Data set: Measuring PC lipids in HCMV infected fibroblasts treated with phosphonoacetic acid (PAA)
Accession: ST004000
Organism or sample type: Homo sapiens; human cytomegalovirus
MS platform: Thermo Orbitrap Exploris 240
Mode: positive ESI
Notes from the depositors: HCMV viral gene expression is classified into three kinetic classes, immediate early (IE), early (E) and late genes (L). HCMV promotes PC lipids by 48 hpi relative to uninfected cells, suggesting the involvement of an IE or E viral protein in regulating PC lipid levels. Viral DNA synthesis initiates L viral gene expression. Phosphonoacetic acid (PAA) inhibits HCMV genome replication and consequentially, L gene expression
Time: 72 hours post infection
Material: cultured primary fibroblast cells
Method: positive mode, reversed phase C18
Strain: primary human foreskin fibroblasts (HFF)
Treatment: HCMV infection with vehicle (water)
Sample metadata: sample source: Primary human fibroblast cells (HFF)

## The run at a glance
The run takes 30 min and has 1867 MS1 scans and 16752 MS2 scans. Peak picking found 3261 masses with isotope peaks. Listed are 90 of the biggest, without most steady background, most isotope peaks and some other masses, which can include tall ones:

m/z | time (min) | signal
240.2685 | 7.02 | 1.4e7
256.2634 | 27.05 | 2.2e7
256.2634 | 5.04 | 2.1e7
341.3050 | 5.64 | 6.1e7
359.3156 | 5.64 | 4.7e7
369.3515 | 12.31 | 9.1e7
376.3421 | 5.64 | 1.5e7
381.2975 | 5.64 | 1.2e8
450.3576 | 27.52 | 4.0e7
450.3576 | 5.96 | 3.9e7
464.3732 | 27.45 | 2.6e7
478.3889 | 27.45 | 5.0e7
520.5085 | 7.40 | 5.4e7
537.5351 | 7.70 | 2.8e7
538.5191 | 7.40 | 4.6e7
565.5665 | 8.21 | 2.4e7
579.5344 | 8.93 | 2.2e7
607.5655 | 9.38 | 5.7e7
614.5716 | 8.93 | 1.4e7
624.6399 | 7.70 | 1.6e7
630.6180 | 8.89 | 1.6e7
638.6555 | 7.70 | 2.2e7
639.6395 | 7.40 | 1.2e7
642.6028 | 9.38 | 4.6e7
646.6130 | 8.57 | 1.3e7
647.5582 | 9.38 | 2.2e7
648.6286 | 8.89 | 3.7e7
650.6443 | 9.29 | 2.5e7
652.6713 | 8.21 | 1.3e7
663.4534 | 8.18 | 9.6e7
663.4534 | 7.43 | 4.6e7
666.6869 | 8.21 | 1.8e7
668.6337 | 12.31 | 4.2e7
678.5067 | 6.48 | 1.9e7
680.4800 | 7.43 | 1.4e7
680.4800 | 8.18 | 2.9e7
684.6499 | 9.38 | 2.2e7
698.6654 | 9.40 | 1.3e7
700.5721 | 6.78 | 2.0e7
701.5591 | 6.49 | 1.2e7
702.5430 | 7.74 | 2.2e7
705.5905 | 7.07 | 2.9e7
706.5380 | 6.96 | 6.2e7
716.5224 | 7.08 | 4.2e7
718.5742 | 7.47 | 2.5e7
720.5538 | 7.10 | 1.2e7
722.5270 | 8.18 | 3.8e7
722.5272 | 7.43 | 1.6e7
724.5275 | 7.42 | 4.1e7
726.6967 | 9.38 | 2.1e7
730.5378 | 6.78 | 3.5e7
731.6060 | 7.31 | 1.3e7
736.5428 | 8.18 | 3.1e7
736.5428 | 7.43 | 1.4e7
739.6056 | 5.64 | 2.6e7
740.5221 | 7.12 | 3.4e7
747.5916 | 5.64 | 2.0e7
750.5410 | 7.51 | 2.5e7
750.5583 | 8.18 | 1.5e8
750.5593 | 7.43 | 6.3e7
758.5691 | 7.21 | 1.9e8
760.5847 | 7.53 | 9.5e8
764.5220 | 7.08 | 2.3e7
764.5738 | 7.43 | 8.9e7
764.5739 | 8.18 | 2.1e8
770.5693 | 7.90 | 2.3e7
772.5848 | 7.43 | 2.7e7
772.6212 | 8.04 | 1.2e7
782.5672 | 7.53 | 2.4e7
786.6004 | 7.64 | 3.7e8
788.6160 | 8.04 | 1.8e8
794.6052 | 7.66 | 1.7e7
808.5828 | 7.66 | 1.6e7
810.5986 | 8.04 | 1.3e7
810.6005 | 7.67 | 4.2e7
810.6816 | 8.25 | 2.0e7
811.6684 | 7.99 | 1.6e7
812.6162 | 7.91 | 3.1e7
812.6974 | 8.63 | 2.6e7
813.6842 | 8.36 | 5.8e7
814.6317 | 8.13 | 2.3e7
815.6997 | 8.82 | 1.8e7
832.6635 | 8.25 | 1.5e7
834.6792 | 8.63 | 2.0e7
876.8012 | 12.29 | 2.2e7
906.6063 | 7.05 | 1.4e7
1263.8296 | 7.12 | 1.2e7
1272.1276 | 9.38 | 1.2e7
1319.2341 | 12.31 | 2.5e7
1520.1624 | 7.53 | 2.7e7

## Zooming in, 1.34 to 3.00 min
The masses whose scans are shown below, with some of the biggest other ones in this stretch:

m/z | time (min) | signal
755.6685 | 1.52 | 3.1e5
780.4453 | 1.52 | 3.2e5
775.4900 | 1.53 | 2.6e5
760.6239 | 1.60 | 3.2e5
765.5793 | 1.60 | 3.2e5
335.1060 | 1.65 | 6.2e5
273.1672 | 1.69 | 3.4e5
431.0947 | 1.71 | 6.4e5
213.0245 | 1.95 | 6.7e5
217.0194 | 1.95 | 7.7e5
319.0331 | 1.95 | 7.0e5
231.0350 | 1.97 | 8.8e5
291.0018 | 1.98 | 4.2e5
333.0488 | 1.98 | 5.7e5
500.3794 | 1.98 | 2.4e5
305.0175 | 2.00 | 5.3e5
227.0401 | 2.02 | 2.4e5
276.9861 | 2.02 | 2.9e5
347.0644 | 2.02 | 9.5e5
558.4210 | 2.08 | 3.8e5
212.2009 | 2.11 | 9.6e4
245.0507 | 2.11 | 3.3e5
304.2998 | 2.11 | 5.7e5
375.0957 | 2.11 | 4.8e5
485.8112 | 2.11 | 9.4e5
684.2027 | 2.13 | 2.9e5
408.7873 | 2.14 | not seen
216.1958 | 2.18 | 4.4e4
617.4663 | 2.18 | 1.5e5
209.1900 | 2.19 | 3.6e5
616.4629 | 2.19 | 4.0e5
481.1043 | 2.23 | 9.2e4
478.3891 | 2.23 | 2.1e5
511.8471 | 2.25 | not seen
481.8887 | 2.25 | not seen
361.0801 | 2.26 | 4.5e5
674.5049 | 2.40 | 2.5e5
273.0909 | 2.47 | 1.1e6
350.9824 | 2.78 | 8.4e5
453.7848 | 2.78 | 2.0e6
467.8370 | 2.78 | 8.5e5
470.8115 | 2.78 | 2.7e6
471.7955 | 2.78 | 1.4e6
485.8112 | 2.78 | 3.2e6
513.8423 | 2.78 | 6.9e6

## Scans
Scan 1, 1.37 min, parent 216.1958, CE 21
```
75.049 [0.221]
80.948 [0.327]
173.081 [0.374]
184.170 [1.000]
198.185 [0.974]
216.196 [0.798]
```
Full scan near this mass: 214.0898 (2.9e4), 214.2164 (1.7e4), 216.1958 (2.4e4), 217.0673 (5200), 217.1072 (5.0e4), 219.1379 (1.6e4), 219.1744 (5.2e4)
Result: C12H26NO2+; most likely C12H25NO2 as [M+H]+. No structure assigned. (p = 0.82).
Assigned peaks:
- 184.170 = C11H22NO+ (loss of CH4O)
- 198.185 = C12H24NO+ (loss of H2O)
- 216.196 = C12H26NO2+ (precursor)

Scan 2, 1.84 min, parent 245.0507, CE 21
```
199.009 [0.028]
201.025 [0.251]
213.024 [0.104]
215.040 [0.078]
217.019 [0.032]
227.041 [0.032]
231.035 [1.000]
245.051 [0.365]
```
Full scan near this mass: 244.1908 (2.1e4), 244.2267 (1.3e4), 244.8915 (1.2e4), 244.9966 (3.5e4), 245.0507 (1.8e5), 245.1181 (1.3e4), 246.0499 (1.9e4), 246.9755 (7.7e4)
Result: Formula candidates: C10H14ClN2OS+, score 0.79; C9H14N2O2PS+, score 0.16. The first would be C10H13ClN2OS as [M+H]+. If C10H14ClN2OS+: peaks explained: 231.035 C9H12ClN2OS+, 215.040 C9H12ClN2S+, 213.024 C9H10ClN2S+, 201.025 C8H10ClN2S+. Mass differences fit CH4O to 213.024.

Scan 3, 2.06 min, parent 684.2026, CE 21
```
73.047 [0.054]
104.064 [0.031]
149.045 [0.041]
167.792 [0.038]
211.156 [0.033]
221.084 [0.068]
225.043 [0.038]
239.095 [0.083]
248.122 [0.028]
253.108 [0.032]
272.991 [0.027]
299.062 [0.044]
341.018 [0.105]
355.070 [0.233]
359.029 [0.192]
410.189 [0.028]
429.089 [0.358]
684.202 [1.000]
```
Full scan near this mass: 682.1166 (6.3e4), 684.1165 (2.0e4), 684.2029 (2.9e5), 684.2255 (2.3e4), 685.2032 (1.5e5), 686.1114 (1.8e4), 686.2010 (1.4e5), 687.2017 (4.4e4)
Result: Likely siloxane background ion. (p = 0.95)

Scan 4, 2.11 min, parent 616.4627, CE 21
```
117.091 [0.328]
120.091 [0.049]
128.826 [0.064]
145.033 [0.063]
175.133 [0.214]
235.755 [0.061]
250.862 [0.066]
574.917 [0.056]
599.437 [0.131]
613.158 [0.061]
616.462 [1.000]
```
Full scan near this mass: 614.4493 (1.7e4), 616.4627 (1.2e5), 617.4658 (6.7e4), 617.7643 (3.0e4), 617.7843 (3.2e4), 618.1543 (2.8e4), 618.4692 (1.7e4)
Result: Likely PPG (10), CC(O)COC(C)COC(C)COC(C)COC(C)COC(C)COC(C)COC(C)COC(C)COC(C)CO or a close isomer (C30H62O11, [M+NH4]+). A better scan would help confirm this. (p = 0.88).
Assigned peaks:
- 117.091 = C6H13O2+
- 175.133 = C9H19O3+
- 599.437 = C30H63O11+ (loss of NH3)
- 616.462 = C30H66NO11+ (precursor)
Candidates for C30H62O11 [M+NH4]+, with the chance of each:
- 0.43 PPG (10), CC(O)COC(C)COC(C)COC(C)COC(C)COC(C)COC(C)COC(C)COC(C)COC(C)CO
- 0.09 CC(O)COC(C)COC(C)COC(C)COC(C)COCC(C)OCC(C)OCC(C)OCC(C)OCC(C)O
- 0.48 not listed

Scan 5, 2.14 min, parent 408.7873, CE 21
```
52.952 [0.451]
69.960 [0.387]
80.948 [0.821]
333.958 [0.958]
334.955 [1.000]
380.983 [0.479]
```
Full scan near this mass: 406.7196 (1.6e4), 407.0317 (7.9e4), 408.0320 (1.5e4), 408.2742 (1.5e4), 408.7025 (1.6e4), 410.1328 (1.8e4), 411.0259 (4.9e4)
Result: Likely inorganic or metal-containing ion. (p = 0.65)

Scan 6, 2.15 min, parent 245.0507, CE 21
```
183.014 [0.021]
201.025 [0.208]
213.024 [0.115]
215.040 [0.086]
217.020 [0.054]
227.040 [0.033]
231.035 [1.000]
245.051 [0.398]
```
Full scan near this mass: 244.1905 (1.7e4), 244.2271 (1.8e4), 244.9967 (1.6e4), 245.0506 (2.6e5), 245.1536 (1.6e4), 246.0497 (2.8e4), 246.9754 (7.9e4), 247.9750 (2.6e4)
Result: Formula candidates: C10H14ClN2OS+, score 0.72; C9H14N2O2PS+, score 0.22. The first would be C10H13ClN2OS as [M+H]+. If C10H14ClN2OS+: peaks explained: 231.035 C9H12ClN2OS+, 217.020 C8H10ClN2OS+, 215.040 C9H12ClN2S+, 213.024 C9H10ClN2S+, 201.025 C8H10ClN2S+. Mass differences fit CH4O to 213.024.

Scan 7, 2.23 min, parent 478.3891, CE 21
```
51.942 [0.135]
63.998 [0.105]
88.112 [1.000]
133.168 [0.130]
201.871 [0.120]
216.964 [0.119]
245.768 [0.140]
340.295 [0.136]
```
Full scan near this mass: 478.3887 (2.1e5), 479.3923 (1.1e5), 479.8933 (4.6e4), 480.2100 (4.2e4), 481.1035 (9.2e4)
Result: Tentative composition C29H52NO4+. (p = 0.73). Likely class: Steroids and steroid derivatives.
Assigned peaks:
- 88.112 = C5H14N+

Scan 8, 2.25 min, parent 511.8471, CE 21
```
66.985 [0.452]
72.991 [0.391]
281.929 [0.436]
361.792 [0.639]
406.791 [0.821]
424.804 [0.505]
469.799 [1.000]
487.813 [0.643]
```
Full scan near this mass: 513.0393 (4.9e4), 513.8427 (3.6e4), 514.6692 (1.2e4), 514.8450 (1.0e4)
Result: Likely inorganic or metal-containing ion. (p = 0.65)

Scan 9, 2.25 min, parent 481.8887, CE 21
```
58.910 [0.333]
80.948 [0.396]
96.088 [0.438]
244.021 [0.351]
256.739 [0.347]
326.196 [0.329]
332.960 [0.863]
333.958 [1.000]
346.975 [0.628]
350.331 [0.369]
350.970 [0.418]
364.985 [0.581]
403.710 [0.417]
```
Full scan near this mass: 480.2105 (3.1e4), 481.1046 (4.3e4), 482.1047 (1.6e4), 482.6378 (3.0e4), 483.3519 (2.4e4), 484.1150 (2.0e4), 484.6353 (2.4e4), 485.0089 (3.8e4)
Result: Likely inorganic or metal-containing ion. (p = 0.65)

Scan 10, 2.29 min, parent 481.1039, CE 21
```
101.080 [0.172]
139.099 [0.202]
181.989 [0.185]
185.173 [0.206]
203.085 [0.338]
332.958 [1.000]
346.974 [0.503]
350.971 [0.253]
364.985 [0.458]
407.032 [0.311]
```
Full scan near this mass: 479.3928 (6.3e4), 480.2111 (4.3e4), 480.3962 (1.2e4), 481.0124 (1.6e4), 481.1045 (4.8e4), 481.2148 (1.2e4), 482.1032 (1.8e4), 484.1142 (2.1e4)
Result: Likely inorganic or metal-containing ion. (p = 0.80)

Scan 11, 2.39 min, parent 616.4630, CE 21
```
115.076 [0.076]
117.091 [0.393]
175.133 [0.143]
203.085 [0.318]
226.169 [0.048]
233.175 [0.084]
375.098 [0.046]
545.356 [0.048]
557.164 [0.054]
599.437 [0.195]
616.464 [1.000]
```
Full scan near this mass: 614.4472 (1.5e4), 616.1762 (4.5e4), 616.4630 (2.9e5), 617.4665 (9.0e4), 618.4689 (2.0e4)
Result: Tentatively PPG (10), CC(O)COC(C)COC(C)COC(C)COC(C)COC(C)COC(C)COC(C)COC(C)COC(C)CO (C30H62O11, [M+NH4]+). (p = 0.54). Likely class: Organooxygen compounds.
Assigned peaks:
- 115.076 = C6H11O2+
- 117.091 = C6H13O2+
- 175.133 = C9H19O3+
- 203.085 = C16H11+
- 233.175 = C12H25O4+
- 599.437 = C30H63O11+ (loss of NH3)
- 616.464 = C30H66NO11+ (precursor)
Candidates for C30H62O11 [M+NH4]+, with the chance of each:
- 0.54 PPG (10), CC(O)COC(C)COC(C)COC(C)COC(C)COC(C)COC(C)COC(C)COC(C)COC(C)CO
- 0.46 not listed

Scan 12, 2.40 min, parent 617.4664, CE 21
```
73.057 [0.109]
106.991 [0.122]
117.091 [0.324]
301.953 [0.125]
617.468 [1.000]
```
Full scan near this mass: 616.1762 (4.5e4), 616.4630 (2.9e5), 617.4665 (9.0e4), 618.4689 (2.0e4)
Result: Ion formula C30H66NO11+; adduct and structure open. What was isolated is the M+1 isotope of that ion.

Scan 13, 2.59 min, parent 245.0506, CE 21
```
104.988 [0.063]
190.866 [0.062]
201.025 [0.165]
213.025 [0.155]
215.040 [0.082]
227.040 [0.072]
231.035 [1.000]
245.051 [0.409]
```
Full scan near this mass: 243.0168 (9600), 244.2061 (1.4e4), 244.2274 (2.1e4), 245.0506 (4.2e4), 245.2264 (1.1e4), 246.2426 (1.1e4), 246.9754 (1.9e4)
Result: Formula candidates: C10H14ClN2OS+, score 0.42; C9H14N2O2PS+, score 0.22. Mass differences fit CH4O to 213.025.

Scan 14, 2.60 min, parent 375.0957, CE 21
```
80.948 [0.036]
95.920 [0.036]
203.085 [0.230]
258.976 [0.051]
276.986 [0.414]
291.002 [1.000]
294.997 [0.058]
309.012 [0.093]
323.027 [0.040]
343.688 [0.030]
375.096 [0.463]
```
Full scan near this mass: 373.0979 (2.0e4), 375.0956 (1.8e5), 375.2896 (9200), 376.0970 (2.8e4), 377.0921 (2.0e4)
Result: Formula candidates: C20H24BrO2+, score 0.16.

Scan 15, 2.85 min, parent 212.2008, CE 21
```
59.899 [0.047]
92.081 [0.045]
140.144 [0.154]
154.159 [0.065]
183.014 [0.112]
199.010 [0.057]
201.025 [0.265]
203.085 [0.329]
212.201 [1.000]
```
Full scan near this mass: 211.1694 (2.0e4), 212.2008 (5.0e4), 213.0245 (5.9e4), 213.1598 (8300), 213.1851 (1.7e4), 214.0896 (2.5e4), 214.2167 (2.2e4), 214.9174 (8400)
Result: Tentative composition C13H26NO+.

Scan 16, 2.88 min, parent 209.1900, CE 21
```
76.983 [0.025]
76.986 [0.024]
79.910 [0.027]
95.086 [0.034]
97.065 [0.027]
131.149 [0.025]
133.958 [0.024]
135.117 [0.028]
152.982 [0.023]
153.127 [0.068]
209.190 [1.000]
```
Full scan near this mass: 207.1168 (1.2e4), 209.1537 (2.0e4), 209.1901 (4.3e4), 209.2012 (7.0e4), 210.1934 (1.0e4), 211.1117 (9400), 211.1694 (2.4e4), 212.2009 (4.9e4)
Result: Tentative composition C14H25O+. (p = 0.89) The spectrum may be mixed.
Assigned peaks:
- 95.086 = C7H11+
- 97.065 = C6H9O+
- 135.117 = C10H15+ (loss of C4H10O)
- 153.127 = C10H17O+ (loss of C4H8)
- 209.190 = C14H25O+ (precursor)

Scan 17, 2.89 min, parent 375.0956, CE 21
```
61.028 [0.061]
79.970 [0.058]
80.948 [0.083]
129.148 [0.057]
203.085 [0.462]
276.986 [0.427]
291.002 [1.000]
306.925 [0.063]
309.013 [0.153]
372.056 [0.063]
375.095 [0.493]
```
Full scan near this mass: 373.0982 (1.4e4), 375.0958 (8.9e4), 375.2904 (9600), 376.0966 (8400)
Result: Formula candidates: C20H24BrO2+, score 0.20.

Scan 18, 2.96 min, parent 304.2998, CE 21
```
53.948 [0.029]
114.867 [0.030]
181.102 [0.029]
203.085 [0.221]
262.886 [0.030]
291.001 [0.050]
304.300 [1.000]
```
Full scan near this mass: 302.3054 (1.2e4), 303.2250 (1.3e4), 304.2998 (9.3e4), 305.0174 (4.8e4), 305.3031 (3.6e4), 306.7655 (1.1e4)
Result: Ion formula C21H38N+; adduct and structure open. A better scan would help confirm this.

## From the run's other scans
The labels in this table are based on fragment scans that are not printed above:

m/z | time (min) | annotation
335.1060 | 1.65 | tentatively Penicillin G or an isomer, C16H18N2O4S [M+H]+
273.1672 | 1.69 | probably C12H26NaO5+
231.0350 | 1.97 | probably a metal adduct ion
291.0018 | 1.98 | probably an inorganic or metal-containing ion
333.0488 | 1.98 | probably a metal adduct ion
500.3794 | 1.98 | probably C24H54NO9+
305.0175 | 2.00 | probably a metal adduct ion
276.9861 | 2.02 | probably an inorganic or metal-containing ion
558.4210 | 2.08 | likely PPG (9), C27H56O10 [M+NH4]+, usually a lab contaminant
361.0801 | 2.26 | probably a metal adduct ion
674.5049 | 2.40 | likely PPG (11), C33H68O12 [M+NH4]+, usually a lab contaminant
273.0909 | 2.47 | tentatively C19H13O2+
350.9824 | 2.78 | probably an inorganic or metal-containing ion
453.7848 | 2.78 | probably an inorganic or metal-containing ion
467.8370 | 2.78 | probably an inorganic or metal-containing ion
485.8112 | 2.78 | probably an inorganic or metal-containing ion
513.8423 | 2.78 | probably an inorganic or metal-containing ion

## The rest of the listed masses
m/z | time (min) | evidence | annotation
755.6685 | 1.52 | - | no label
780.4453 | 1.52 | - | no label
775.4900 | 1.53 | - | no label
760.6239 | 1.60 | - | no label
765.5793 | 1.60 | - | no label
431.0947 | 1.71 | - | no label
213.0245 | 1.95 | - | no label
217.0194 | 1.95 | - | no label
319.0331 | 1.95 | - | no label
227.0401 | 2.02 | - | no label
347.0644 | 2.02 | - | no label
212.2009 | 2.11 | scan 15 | tentatively C13H26NO+
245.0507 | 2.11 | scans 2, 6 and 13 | no label
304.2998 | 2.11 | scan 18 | probably C21H38N+
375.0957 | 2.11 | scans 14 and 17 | no label
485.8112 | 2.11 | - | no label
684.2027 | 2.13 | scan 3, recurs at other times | probably a siloxane background ion (perhaps background, or a peak's tail)
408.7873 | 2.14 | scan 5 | probably an inorganic or metal-containing ion (not in the survey scan, so doubtful)
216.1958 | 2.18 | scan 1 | probably C12H25NO2 [M+H]+
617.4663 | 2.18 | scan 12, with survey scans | probably an isotope peak of 616.4629
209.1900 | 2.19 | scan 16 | tentatively C14H25O+ (the spectrum may be mixed)
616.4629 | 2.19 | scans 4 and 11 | likely PPG (10) or an isomer, C30H62O11 [M+NH4]+, usually a lab contaminant
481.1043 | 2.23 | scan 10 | probably an inorganic or metal-containing ion
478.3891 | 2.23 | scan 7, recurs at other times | tentatively C29H52NO4+ (perhaps background, or a peak's tail)
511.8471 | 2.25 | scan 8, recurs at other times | probably an inorganic or metal-containing ion (not in the survey scan, so doubtful) (perhaps background, or a peak's tail)
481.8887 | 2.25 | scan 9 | probably an inorganic or metal-containing ion (not in the survey scan, so doubtful)
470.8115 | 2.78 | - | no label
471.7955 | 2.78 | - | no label